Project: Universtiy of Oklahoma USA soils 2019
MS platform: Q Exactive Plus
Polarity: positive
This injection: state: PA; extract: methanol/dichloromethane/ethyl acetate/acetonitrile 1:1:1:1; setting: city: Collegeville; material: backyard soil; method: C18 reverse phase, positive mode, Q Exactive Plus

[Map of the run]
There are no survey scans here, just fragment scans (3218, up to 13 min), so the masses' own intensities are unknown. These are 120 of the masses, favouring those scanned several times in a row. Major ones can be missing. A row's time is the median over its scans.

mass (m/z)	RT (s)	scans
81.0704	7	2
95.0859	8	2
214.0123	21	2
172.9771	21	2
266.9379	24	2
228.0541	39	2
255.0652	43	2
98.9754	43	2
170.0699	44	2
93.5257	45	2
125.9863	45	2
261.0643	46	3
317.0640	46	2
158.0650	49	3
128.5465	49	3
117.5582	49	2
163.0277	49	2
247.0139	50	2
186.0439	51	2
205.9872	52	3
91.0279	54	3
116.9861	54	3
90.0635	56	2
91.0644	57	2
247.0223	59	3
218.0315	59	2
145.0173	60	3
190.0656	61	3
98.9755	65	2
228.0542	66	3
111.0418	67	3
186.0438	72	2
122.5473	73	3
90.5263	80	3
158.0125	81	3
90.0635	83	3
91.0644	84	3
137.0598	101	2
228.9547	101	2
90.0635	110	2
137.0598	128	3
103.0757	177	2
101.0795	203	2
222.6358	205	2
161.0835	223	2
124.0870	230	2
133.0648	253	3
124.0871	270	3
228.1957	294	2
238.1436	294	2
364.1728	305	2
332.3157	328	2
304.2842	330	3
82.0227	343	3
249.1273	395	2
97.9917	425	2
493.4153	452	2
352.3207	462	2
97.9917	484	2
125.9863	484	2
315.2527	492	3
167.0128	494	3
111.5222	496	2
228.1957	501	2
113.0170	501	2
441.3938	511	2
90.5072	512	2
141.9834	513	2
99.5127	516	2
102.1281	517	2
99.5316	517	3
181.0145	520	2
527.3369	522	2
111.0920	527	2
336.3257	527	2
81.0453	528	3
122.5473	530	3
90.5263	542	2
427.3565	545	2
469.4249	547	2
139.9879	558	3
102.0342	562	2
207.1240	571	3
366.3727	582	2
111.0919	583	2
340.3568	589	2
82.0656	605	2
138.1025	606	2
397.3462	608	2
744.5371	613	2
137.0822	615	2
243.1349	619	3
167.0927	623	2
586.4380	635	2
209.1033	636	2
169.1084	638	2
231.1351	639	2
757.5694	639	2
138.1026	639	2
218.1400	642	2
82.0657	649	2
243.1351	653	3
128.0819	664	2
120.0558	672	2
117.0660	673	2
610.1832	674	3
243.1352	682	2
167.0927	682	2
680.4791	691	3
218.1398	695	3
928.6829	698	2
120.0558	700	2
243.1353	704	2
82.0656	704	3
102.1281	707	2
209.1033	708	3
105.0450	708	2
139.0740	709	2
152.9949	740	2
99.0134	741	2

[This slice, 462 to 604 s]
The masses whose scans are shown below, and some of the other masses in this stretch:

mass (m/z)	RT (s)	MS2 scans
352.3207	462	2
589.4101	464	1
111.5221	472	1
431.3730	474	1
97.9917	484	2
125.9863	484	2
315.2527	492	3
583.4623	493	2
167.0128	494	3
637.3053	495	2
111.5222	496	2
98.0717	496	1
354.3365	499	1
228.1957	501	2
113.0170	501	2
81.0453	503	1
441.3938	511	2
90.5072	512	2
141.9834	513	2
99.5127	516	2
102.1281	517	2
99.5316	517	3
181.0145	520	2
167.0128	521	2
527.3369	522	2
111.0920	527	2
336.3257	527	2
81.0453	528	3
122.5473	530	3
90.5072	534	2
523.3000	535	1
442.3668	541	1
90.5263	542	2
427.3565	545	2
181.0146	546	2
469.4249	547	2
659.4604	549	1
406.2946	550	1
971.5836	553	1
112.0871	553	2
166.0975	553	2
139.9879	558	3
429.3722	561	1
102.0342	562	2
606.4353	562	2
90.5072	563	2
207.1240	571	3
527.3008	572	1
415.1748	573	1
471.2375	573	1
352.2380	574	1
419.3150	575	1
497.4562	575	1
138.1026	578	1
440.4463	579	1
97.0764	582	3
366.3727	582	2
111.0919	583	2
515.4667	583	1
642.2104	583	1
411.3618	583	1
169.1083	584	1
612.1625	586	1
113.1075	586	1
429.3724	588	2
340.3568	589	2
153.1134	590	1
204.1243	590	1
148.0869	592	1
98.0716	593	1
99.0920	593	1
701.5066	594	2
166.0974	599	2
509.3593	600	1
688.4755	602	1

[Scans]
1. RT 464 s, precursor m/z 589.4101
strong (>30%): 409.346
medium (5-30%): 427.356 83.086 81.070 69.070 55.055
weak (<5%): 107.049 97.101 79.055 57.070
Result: [M+H]+ of C35H56O7; a weak lead is CCC(C=CC(C)C1CCC2C3C(=O)C=C4CC(OC5OC(CO)C(O)C(O)C5O)CCC4(C)C3CCC12C)C(C)C or something close to it. Class: Steroids and steroid derivatives.
Possible structures for C35H56O7 [M+H]+ (probability): CCC(C=CC(C)C1CCC2C3C(=O)C=C4CC(OC5OC(CO)C(O)C(O)C5O)CCC4(C)C3CCC12C)C(C)C 0.40; COC12CC=C3C(=CCC4(C)C3CCC4C(C)C=CC(C)C(C)C)C1(C)CCC(OC1OC(CO)C(O)C(O)C1O)C2 0.05; something else 0.55
Peak formulas, by exact mass: 427.356 C29H47O2+; 409.346 C29H45O+; 107.049 C7H7O+; 83.086 C6H11+; 81.070 C6H9+; 69.070 C5H9+; 55.055 C4H7+

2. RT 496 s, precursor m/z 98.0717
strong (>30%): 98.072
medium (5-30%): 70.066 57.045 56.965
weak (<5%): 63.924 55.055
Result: Fragments with one fitting formula: 70.066 C4H8N+, 57.045 C2H5N2+, 55.055 C4H7+. Commonly read as 70.066 (proline immonium), though other structures fit.

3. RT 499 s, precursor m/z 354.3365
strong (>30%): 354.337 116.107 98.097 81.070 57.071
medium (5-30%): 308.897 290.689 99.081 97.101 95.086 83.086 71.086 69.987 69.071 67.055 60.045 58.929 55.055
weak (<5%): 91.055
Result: [M+H]+ of C22H43NO2; a weak lead is N-(6-oxohexyl)hexadecanamide, CCCCCCCCCCCCCCCC(=O)NCCCCCC=O or something close to it.
Peak formulas, by exact mass: 354.337 C22H44NO2+ (precursor); 116.107 C6H14NO+; 99.081 C6H11O+; 98.097 C6H12N+; 97.101 C7H13+; 95.086 C7H11+; 91.055 C7H7+; 83.086 C6H11+; 81.070 C6H9+; 71.086 C5H11+; 69.071 C5H9+; 67.055 C5H7+; 60.045 C2H6NO+; 57.071 C4H9+; 55.055 C4H7+

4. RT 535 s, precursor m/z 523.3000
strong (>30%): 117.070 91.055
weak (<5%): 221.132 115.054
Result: Fragments with one fitting formula: 117.070 C9H9+, 91.055 C7H7+. Commonly read as 91.055 (benzyl or tropylium), though other structures fit. Formula candidates: C27H43N2O8+ 0.17.

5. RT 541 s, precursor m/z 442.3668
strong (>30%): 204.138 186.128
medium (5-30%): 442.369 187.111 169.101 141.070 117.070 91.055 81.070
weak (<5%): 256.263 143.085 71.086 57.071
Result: Best ion formula, uncertain: C29H48NO2+.
Peak formulas, by exact mass: 442.369 C29H48NO2+ (precursor); 204.138 C13H18NO+; 187.111 C13H15O+; 186.128 C13H16N+; 169.101 C13H13+; 141.070 C11H9+; 117.070 C9H9+; 91.055 C7H7+; 81.070 C6H9+; 57.071 C4H9+

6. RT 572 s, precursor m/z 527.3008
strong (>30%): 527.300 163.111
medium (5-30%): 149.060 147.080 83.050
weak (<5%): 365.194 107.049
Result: The ion is best explained as C31H43O7+.
Peak formulas, by exact mass: 527.300 C31H43O7+ (precursor); 163.111 C11H15O+; 149.060 C9H9O2+; 147.080 C10H11O+; 107.049 C7H7O+; 83.050 C5H7O+

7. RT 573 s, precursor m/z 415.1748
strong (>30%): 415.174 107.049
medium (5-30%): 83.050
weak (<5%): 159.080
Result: The ion is best explained as C23H27O7+.
Peak formulas, by exact mass: 415.174 C23H27O7+ (precursor); 107.049 C7H7O+; 83.050 C5H7O+

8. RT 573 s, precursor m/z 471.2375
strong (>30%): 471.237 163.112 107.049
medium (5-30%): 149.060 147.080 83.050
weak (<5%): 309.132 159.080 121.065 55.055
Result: Ion formula C27H35O7+; adduct and structure open.
Peak formulas, by exact mass: 471.237 C27H35O7+ (precursor); 309.132 C16H21O6+; 163.112 C11H15O+; 159.080 C11H11O+; 149.060 C9H9O2+; 147.080 C10H11O+; 107.049 C7H7O+; 83.050 C5H7O+

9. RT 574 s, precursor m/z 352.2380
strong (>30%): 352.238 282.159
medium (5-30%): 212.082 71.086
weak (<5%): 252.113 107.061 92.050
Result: [M+H]+ of C22H29N3O; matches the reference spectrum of CCC(C)(C)c1cc(-n2nc3ccccc3n2)c(O)c(C(C)(C)CC)c1. Compound class: Azoles.
Peak formulas, by exact mass: 352.238 C22H30N3O+ (precursor); 282.159 C17H20N3O+ (loss of C5H10); 252.113 C15H14N3O+; 212.082 C12H10N3O+; 107.061 C6H7N2+; 92.050 C6H6N+; 71.086 C5H11+ (*C(C)(C)CC)

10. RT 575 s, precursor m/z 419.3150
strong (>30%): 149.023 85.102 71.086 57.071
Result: Formula only (level 4): C26H42O4, [M+H]+.
Peak formulas, by exact mass: 149.023 C8H5O3+; 85.102 C6H13+; 71.086 C5H11+; 57.071 C4H9+

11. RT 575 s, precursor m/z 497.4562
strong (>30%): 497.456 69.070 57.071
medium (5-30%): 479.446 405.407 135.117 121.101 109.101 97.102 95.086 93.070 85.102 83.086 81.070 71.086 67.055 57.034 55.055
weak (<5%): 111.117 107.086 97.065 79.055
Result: Ion formula C31H61O4+; adduct and structure open.
Peak formulas, by exact mass: 497.456 C31H61O4+ (precursor); 479.446 C31H59O3+ (loss of H2O); 135.117 C10H15+; 121.101 C9H13+; 111.117 C8H15+; 109.101 C8H13+; 107.086 C8H11+; 97.102 C7H13+; 97.065 C6H9O+; 95.086 C7H11+; 93.070 C7H9+; 85.102 C6H13+; 83.086 C6H11+; 81.070 C6H9+; 79.055 C6H7+; 71.086 C5H11+; 69.070 C5H9+; 67.055 C5H7+; 57.071 C4H9+; 57.034 C3H5O+; 55.055 C4H7+

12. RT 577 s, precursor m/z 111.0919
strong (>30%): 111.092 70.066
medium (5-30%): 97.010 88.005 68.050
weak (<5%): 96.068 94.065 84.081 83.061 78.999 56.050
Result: Ion formula C6H11N2+; adduct and structure open.
Peak formulas, by exact mass: 111.092 C6H11N2+ (precursor); 94.065 C6H8N+ (loss of NH3); 84.081 C5H10N+ (loss of HCN); 83.061 C4H7N2+ (loss of C2H4); 70.066 C4H8N+ (loss of C2H3N); 68.050 C4H6N+ (loss of C2H5N)

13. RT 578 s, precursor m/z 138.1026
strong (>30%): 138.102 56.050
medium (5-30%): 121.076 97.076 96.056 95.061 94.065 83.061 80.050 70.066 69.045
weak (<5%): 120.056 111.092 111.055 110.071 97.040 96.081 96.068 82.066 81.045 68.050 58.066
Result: Ion formula C7H12N3+; adduct and structure open.
Peak formulas, by exact mass: 138.102 C7H12N3+ (precursor); 121.076 C7H9N2+ (loss of NH3); 111.092 C6H11N2+ (loss of HCN); 110.071 C5H8N3+ (loss of C2H4); 97.076 C5H9N2+ (loss of C2H3N); 96.081 C6H10N+ (loss of CH2N2); 96.056 C4H6N3+ (loss of C3H6); 95.061 C5H7N2+ (loss of C2H5N); 94.065 C6H8N+ (loss of CH4N2); 83.061 C4H7N2+ (loss of C3H5N); 82.066 C5H8N+ (loss of C2H4N2); 81.045 C4H5N2+ (loss of C3H7N); 80.050 C5H6N+ (loss of C2H6N2); 70.066 C4H8N+ (loss of C3H4N2); 69.045 C3H5N2+ (loss of C4H7N); 68.050 C4H6N+ (loss of C3H6N2); 58.066 C3H8N+ (loss of C4H4N2); 56.050 C3H6N+ (loss of C4H6N2)

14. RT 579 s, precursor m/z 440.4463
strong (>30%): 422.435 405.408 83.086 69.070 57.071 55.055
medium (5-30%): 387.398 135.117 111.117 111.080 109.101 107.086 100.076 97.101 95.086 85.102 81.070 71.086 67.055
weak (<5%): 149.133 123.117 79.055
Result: Likely formula C28H57NO2 ([M+H]+, ion C28H58NO2+). Class: Fatty Acyls.
Peak formulas, by exact mass: 422.435 C28H56NO+ (loss of H2O); 405.408 C28H53O+ (loss of H2O + NH3); 387.398 C28H51+ (loss of 2 H2O + NH3); 149.133 C11H17+; 135.117 C10H15+; 123.117 C9H15+; 111.117 C8H15+; 111.080 C7H11O+; 109.101 C8H13+; 107.086 C8H11+; 100.076 C5H10NO+; 97.101 C7H13+; 95.086 C7H11+; 85.102 C6H13+; 83.086 C6H11+; 81.070 C6H9+; 79.055 C6H7+; 71.086 C5H11+; 69.070 C5H9+; 67.055 C5H7+; 57.071 C4H9+; 55.055 C4H7+

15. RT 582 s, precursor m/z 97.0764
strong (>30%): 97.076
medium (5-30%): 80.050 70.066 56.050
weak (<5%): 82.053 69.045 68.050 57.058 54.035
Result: Ion formula C5H9N2+; adduct and structure open.
Peak formulas, by exact mass: 97.076 C5H9N2+ (precursor); 80.050 C5H6N+ (loss of NH3); 70.066 C4H8N+ (loss of HCN); 68.050 C4H6N+ (loss of CH3N); 56.050 C3H6N+ (loss of C2H3N); 54.035 C3H4N+ (loss of C2H5N)

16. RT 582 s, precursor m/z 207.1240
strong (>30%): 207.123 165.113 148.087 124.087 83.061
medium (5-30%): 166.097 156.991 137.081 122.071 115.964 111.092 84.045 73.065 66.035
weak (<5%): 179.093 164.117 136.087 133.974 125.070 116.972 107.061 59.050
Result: Likely formula C10H14N4O ([M+H]+, ion C10H15N4O+).
Peak formulas, by exact mass: 207.123 C10H15N4O+ (precursor); 166.097 C8H12N3O+ (loss of C2H3N); 165.113 C8H13N4+ (loss of C2H2O); 148.087 C8H10N3+ (loss of C2H5NO); 137.081 C6H9N4+ (loss of C4H6O); 124.087 C6H10N3+ (loss of C4H5NO); 122.071 C6H8N3+ (loss of C4H7NO); 111.092 C6H11N2+ (loss of C4H4N2O); 107.061 C6H7N2+; 84.045 C4H6NO+; 83.061 C4H7N2+; 73.065 C4H9O+; 66.035 C4H4N+

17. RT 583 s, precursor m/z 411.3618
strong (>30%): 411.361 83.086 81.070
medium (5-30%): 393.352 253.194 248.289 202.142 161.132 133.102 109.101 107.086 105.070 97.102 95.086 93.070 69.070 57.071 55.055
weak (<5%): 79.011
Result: Ion formula C29H47O+; adduct and structure open. Class: Steroids and steroid derivatives. A better scan would help confirm this.
Peak formulas, by exact mass: 411.361 C29H47O+ (precursor); 393.352 C29H45+ (loss of H2O); 253.194 C19H25+; 133.102 C10H13+; 109.101 C8H13+; 107.086 C8H11+; 105.070 C8H9+; 97.102 C7H13+; 95.086 C7H11+; 93.070 C7H9+; 83.086 C6H11+; 81.070 C6H9+; 69.070 C5H9+; 57.071 C4H9+; 55.055 C4H7+

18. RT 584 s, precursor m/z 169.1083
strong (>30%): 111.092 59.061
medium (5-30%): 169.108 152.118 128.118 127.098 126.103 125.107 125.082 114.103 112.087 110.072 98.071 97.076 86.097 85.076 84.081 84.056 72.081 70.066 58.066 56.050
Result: Ion formula C7H13N4O+; adduct and structure open.
Peak formulas, by exact mass: 169.108 C7H13N4O+ (precursor); 127.098 C5H11N4+ (loss of C2H2O); 126.103 C6H12N3+ (loss of HNCO); 125.082 C5H9N4+ (loss of C2H4O); 114.103 C5H12N3+ (loss of C2HNO); 112.087 C5H10N3+ (loss of C2H3NO); 111.092 C6H11N2+ (loss of CH2N2O); 110.072 C5H8N3+ (loss of C2H5NO); 98.071 C4H8N3+ (loss of C3H5NO); 97.076 C5H9N2+ (loss of C2H4N2O); 86.097 C5H12N+ (loss of C2HN3O); 85.076 C4H9N2+ (loss of C3H4N2O); 84.081 C5H10N+ (loss of C2H3N3O); 84.056 C3H6N3+ (loss of C4H7NO); 72.081 C4H10N+ (loss of C3H3N3O); 70.066 C4H8N+ (loss of C3H5N3O); 59.061 C2H7N2+; 58.066 C3H8N+; 56.050 C3H6N+

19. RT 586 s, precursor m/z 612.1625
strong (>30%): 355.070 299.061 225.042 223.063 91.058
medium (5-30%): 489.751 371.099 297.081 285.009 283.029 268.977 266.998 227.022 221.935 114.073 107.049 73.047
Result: Reads as siloxane background ion.

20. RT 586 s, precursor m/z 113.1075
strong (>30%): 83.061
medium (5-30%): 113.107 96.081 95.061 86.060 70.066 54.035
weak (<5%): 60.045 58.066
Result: Likely formula C6H12N2 ([M+H]+, ion C6H13N2+).
Peak formulas, by exact mass: 113.107 C6H13N2+ (precursor); 96.081 C6H10N+ (loss of NH3); 83.061 C4H7N2+ (loss of C2H6); 70.066 C4H8N+ (loss of C2H5N); 54.035 C3H4N+ (loss of C3H9N)

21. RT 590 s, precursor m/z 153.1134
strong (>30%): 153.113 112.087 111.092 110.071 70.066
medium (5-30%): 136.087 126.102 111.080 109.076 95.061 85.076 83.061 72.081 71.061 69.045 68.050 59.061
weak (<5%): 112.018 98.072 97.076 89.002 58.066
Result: Ion formula C7H13N4+; adduct and structure open.
Peak formulas, by exact mass: 153.113 C7H13N4+ (precursor); 136.087 C7H10N3+ (loss of NH3); 126.102 C6H12N3+ (loss of HCN); 112.087 C5H10N3+ (loss of C2H3N); 111.092 C6H11N2+ (loss of CH2N2); 110.071 C5H8N3+ (loss of C2H5N); 109.076 C6H9N2+ (loss of CH4N2); 95.061 C5H7N2+ (loss of C2H6N2); 85.076 C4H9N2+ (loss of C3H4N2); 83.061 C4H7N2+ (loss of C3H6N2); 72.081 C4H10N+ (loss of C3H3N3); 71.061 C3H7N2+ (loss of C4H6N2); 70.066 C4H8N+ (loss of C3H5N3); 69.045 C3H5N2+ (loss of C4H8N2); 68.050 C4H6N+ (loss of C3H7N3); 59.061 C2H7N2+ (loss of C5H6N2)

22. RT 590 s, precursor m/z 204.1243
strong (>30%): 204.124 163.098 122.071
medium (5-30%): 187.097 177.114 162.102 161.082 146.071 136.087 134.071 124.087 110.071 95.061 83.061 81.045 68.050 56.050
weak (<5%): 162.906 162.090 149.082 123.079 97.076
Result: Ion formula C10H14N5+; adduct and structure open.
Peak formulas, by exact mass: 204.124 C10H14N5+ (precursor); 187.097 C10H11N4+ (loss of NH3); 163.098 C8H11N4+ (loss of C2H3N); 162.102 C9H12N3+ (loss of CH2N2); 162.090 C8H10N4+•; 161.082 C8H9N4+ (loss of C2H5N); 149.082 C7H9N4+ (loss of C3H5N); 146.071 C8H8N3+ (loss of C2H6N2); 136.087 C7H10N3+ (loss of C3H4N2); 134.071 C7H8N3+ (loss of C3H6N2); 124.087 C6H10N3+ (loss of C4H4N2); 123.079 C6H9N3+•; 122.071 C6H8N3+ (loss of C4H6N2); 110.071 C5H8N3+ (loss of C5H6N2); 97.076 C5H9N2+; 95.061 C5H7N2+; 83.061 C4H7N2+; 81.045 C4H5N2+; 68.050 C4H6N+; 56.050 C3H6N+

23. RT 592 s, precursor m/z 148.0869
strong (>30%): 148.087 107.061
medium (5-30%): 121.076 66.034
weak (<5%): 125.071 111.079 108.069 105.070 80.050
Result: Ion formula C8H10N3+; adduct and structure open.
Peak formulas, by exact mass: 148.087 C8H10N3+ (precursor); 121.076 C7H9N2+ (loss of HCN); 108.069 C6H8N2+•; 107.061 C6H7N2+ (loss of C2H3N); 80.050 C5H6N+ (loss of C3H4N2); 66.034 C4H4N+ (loss of C4H6N2)

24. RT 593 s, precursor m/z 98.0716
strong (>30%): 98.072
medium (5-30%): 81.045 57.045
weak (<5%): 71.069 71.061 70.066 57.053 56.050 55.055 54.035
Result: Ion formula C4H8N3+; adduct and structure open.
Peak formulas, by exact mass: 98.072 C4H8N3+ (precursor); 81.045 C4H5N2+ (loss of NH3); 71.061 C3H7N2+ (loss of HCN); 57.045 C2H5N2+ (loss of C2H3N); 56.050 C3H6N+ (loss of CH2N2); 54.035 C3H4N+ (loss of CH4N2)

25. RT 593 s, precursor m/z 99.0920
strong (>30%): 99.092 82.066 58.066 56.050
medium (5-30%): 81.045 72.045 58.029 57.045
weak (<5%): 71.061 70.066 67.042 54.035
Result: Ion formula C5H11N2+; adduct and structure open.
Peak formulas, by exact mass: 99.092 C5H11N2+ (precursor); 82.066 C5H8N+ (loss of NH3); 71.061 C3H7N2+ (loss of C2H4); 58.066 C3H8N+ (loss of C2H3N); 57.045 C2H5N2+ (loss of C3H6); 56.050 C3H6N+ (loss of C2H5N)

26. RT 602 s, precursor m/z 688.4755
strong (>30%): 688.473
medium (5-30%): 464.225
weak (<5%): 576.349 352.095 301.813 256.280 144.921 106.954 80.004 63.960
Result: Formula candidates: C33H71NO11P+ 0.22.

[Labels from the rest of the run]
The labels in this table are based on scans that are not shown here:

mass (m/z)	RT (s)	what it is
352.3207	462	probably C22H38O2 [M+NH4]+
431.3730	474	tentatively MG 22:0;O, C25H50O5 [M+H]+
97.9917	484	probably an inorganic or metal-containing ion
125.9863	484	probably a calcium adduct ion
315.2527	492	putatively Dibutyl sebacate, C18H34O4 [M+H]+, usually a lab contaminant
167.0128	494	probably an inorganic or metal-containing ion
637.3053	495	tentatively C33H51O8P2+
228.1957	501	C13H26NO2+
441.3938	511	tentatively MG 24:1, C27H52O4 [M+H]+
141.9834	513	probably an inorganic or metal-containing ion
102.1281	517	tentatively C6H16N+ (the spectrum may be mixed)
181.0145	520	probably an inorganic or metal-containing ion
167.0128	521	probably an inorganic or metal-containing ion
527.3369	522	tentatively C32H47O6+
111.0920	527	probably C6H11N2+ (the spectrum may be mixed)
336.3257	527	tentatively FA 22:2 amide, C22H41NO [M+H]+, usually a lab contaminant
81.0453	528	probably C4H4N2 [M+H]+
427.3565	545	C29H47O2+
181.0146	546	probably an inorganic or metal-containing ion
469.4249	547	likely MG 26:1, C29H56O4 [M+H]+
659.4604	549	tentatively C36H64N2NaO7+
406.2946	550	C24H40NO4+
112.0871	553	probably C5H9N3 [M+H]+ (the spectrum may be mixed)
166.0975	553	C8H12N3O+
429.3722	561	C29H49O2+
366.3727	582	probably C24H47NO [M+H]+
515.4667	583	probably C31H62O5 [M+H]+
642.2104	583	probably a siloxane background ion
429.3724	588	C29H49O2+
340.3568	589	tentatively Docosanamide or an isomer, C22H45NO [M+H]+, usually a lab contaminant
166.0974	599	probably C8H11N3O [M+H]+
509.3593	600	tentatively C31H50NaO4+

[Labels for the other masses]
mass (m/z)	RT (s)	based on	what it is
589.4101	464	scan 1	tentatively CCC(C=CC(C)C1CCC2C3C(=O)C=C4CC(OC5OC(CO)C(O)C(O)C5O)CCC4(C)C3CCC12C)C(C)C or an isomer, C35H56O7 [M+H]+
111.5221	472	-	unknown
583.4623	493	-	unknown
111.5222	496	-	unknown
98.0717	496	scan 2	unknown
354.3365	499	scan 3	tentatively N-(6-oxohexyl)hexadecanamide or an isomer, C22H43NO2 [M+H]+
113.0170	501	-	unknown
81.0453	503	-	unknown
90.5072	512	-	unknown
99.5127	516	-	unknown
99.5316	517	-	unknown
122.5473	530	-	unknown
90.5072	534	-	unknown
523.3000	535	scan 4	unknown
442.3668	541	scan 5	tentatively C29H48NO2+
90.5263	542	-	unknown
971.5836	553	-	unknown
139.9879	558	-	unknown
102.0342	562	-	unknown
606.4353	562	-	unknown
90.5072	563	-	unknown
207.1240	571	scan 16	probably C10H14N4O [M+H]+
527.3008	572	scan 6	C31H43O7+
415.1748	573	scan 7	C23H27O7+
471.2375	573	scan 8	C27H35O7+
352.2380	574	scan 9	putatively CCC(C)(C)c1cc(-n2nc3ccccc3n2)c(O)c(C(C)(C)CC)c1, C22H29N3O [M+H]+, usually a lab contaminant
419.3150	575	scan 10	probably C26H42O4 [M+H]+
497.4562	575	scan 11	C31H61O4+
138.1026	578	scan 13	C7H12N3+
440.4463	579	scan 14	probably C28H57NO2 [M+H]+
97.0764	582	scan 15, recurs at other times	C5H9N2+ (perhaps background, or a peak's tail)
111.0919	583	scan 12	C6H11N2+
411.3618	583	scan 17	probably C29H47O+
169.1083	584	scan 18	C7H13N4O+
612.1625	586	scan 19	probably a siloxane background ion
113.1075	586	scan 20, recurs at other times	probably C6H12N2 [M+H]+ (perhaps background, or a peak's tail)
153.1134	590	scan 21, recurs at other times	C7H13N4+ (perhaps background, or a peak's tail)
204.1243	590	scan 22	C10H14N5+
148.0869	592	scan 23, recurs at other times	C8H10N3+ (perhaps background, or a peak's tail)
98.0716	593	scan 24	C4H8N3+
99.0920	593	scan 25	C5H11N2+
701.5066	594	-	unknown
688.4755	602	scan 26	unknown